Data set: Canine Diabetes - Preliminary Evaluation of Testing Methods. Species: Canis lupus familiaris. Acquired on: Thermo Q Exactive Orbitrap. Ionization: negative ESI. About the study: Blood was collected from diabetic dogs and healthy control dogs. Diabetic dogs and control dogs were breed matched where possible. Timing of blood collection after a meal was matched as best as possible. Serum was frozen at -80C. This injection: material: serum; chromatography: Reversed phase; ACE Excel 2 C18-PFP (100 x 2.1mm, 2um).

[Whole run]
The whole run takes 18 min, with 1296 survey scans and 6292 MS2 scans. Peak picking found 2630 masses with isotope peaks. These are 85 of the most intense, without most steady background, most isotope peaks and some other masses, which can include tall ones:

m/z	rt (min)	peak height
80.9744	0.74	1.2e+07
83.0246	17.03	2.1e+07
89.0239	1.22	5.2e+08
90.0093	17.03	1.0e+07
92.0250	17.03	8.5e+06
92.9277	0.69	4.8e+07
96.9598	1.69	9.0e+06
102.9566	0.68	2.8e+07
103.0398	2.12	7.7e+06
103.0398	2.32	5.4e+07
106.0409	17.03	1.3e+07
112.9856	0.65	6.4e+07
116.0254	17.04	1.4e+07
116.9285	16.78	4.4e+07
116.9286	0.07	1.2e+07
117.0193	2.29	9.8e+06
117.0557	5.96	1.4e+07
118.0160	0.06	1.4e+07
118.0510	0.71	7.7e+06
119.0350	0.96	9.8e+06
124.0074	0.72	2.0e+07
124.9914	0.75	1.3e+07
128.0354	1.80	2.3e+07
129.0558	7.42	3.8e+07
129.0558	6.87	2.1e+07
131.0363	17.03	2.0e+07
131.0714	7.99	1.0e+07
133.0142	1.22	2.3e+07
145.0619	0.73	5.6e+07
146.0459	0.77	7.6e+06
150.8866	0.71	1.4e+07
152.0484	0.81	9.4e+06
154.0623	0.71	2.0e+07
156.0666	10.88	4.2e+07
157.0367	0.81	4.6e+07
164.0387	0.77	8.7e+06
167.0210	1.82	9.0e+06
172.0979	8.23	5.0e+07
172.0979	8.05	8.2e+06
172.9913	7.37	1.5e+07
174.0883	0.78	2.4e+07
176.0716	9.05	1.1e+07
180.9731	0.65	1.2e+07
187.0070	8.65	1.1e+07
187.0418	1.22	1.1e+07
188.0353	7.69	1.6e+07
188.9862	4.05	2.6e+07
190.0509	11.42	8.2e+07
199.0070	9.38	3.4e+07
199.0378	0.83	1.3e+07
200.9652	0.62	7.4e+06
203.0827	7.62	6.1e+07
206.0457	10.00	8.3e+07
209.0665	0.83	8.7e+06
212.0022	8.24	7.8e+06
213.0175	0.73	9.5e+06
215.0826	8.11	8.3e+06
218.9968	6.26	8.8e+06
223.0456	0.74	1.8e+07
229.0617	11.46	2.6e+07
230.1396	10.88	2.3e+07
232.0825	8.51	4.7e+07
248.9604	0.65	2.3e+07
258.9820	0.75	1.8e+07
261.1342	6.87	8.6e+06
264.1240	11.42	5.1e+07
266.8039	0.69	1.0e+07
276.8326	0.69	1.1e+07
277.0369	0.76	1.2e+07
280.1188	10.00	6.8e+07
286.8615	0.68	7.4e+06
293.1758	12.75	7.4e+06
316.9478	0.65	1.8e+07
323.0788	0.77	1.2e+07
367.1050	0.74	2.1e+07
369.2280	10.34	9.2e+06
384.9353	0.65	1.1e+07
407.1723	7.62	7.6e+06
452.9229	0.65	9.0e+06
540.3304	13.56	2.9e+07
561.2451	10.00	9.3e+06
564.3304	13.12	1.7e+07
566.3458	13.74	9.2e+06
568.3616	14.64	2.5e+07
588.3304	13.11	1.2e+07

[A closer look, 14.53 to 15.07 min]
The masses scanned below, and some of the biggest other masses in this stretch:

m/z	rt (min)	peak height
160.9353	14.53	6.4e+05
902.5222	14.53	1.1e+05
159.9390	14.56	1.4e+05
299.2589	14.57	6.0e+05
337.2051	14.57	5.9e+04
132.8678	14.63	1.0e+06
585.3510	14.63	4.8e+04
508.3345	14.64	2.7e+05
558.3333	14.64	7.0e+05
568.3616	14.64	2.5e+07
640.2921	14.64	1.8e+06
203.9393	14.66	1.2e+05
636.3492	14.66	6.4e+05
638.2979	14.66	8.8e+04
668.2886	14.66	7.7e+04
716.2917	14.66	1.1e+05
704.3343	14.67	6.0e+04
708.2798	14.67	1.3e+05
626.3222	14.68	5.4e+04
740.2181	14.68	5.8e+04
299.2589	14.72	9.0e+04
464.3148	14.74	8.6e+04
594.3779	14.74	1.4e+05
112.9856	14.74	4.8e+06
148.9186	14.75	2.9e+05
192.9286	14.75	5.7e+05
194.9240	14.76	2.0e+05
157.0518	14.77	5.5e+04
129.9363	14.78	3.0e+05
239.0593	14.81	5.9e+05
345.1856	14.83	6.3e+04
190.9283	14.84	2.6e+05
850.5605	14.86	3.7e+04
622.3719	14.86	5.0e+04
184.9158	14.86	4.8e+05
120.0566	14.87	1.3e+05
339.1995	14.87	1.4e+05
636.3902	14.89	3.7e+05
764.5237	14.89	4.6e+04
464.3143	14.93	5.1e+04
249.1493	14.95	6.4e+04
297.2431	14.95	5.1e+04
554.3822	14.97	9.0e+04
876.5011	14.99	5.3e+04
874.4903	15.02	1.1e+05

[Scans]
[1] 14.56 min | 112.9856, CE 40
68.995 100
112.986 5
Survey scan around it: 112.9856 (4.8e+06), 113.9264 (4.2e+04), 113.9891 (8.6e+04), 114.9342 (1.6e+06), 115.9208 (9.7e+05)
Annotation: [M-H]- of C2HF3O2, probably Trifluoroacetic acid, O=C(O)C(F)(F)F. This scan alone may not settle the call.
Ranked candidates for C2HF3O2 [M-H]-: 0.77 Trifluoroacetic acid, O=C(O)C(F)(F)F; 0.23 not listed
Fragment ions: 68.995 CF3- (loss of CO2); 112.986 precursor

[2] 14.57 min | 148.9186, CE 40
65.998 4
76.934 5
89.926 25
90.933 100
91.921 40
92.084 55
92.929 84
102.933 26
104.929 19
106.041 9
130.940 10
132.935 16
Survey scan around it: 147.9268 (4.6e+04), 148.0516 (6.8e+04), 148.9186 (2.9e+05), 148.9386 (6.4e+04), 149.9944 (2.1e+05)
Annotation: Reads as inorganic or metal-containing ion.

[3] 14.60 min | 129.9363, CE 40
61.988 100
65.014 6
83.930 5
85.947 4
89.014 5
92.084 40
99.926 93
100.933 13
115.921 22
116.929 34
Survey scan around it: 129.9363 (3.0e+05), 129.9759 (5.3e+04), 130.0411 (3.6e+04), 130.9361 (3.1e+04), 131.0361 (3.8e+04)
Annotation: Reads as inorganic or metal-containing ion.

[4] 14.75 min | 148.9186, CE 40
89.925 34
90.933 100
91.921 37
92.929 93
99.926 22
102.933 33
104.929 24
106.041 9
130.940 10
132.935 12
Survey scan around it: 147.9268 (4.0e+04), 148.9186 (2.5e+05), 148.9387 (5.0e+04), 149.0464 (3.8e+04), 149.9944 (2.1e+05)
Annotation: Reads as inorganic or metal-containing ion.

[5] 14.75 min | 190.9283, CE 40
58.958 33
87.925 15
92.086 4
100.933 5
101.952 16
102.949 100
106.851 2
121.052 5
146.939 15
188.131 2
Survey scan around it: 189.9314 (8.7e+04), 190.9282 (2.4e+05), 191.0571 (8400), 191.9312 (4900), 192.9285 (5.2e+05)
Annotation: Reads as inorganic or metal-containing ion.

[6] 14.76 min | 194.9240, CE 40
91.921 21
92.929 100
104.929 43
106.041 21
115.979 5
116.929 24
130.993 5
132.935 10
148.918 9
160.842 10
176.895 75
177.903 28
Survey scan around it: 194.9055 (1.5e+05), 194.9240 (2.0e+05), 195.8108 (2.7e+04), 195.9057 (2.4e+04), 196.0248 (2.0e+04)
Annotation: Reads as inorganic or metal-containing ion.

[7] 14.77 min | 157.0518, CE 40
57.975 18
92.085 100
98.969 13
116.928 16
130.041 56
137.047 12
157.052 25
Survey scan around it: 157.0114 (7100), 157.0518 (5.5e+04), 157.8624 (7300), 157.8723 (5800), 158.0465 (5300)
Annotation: Tentative composition C8H5N4-. Much of the strong signal is not assigned to this ion.

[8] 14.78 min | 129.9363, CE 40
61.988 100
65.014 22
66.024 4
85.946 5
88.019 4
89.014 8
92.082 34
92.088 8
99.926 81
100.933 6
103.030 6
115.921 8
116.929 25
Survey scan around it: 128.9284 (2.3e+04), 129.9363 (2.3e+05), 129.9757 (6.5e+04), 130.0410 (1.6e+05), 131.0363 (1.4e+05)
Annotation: Reads as inorganic or metal-containing ion.

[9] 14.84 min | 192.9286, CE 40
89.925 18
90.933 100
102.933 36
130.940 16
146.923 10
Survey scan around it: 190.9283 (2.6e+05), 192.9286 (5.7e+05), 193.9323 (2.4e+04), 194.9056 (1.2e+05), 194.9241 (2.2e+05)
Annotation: Reads as inorganic or metal-containing ion.

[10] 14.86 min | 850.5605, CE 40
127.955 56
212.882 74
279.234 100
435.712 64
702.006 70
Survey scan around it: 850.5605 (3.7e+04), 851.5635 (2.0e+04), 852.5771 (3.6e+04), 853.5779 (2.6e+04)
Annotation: Probably PC 38:6, C46H80NO8P, as [M+HCOO]-. Much of the strong signal is not assigned to this ion.

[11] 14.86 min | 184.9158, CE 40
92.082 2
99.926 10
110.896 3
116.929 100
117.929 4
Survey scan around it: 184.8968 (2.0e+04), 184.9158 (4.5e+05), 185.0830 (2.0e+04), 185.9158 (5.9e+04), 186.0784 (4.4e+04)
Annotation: Reads as inorganic or metal-containing ion.

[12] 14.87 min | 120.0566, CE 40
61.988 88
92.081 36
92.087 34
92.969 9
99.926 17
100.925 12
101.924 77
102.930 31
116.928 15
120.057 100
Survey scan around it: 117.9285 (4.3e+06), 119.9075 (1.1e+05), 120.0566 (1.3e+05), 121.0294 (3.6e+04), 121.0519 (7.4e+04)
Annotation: Reads as inorganic or metal-containing ion. The spectrum may be mixed.

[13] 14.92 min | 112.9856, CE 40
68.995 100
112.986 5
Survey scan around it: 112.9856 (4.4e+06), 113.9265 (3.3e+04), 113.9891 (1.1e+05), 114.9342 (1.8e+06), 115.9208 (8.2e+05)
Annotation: Likely formula C2HF3O2 ([M-H]-, ion C2F3O2-).
Ranked candidates for C2HF3O2 [M-H]-: 0.31 Trifluoroacetic acid, O=C(O)C(F)(F)F; 0.06 2,2-difluoro-2-hydroxyacetyl fluoride, O=C(F)C(O)(F)F; 0.63 not listed
Fragment ions: 68.995 CF3- (loss of CO2); 112.986 precursor

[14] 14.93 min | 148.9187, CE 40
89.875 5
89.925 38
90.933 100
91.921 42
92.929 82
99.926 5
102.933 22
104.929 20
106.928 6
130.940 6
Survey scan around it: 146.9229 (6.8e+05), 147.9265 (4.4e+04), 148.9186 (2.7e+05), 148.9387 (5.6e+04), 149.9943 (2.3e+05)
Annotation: Reads as inorganic or metal-containing ion.

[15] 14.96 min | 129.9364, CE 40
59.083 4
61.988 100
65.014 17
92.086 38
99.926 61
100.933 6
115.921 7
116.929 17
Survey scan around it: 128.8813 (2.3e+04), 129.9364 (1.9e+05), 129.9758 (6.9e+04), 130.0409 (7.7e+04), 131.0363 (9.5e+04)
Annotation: Reads as inorganic or metal-containing ion.

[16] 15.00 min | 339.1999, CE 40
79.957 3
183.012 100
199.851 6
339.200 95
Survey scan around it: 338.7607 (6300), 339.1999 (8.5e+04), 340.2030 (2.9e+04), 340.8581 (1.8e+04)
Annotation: Tentative composition C19H31O3S-.
Ranked candidates for C19H32O3S [M-H]-: 0.14 4-tridecan-3-ylbenzenesulfonic acid, CCCCCCCCCCC(CC)c1ccc(S(=O)(=O)O)cc1; 0.04 4-tridecylbenzenesulfonic acid, CCCCCCCCCCCCCc1ccc(S(=O)(=O)O)cc1; 0.82 not listed
Fragment ions: 183.012 C8H7O3S- (loss of C11H24); 339.200 precursor

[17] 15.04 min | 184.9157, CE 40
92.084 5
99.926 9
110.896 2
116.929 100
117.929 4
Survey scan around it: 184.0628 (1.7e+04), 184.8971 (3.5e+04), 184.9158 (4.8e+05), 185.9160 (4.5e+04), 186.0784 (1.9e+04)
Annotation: Reads as inorganic or metal-containing ion.

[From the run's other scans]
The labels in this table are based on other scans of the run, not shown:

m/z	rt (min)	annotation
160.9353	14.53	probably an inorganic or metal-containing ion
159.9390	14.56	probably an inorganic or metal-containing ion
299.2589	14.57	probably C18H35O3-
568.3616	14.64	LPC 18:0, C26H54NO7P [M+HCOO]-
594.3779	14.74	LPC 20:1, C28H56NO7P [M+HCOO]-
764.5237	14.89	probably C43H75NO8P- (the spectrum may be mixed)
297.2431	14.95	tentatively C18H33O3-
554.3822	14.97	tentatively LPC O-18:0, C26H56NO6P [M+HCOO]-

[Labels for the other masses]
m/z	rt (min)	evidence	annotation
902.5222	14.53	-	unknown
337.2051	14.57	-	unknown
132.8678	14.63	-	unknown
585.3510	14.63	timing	probably [M+NO3]- of the molecule that gives 568.3616 (LPC 18:0)
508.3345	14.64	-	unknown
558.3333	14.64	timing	probably [M+Cl]- of the molecule that gives 568.3616 (LPC 18:0)
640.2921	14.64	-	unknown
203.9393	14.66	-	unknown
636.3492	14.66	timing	probably [M+HCOO+HCOONa]- of the molecule that gives 568.3616 (LPC 18:0)
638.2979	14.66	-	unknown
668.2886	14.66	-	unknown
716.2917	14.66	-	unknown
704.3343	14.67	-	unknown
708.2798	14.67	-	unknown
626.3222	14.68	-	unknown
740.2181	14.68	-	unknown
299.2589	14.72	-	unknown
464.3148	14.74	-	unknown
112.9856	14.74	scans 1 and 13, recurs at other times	likely Trifluoroacetic acid, C2HF3O2 [M-H]-, usually a lab contaminant (perhaps background, or a peak's tail)
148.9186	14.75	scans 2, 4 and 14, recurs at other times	probably an inorganic or metal-containing ion (perhaps background, or a peak's tail)
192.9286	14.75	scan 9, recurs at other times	probably an inorganic or metal-containing ion (perhaps background, or a peak's tail)
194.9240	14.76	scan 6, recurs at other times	probably an inorganic or metal-containing ion (perhaps background, or a peak's tail)
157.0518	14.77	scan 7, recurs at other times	tentatively C8H5N4- (the spectrum may be mixed) (perhaps background, or a peak's tail)
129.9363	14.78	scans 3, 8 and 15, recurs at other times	probably an inorganic or metal-containing ion (perhaps background, or a peak's tail)
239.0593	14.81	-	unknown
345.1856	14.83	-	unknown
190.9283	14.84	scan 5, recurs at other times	probably an inorganic or metal-containing ion (perhaps background, or a peak's tail)
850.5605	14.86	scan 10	likely PC 38:6, C46H80NO8P [M+HCOO]- (the spectrum may be mixed)
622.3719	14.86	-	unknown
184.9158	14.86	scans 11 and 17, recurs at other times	probably an inorganic or metal-containing ion (perhaps background, or a peak's tail)
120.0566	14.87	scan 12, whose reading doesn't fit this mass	unknown
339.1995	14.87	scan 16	tentatively C19H31O3S-
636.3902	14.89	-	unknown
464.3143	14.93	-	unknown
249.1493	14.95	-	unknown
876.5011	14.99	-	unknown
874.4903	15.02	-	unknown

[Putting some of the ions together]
- At 14.64 min, 4 masses probably come from one molecule, LPC 18:0 (C26H54NO7P): 568.3616 [M+HCOO]-, 558.3333 [M+Cl]-, 585.3510 [M+NO3]- and 636.3492 [M+HCOO+HCOONa]-.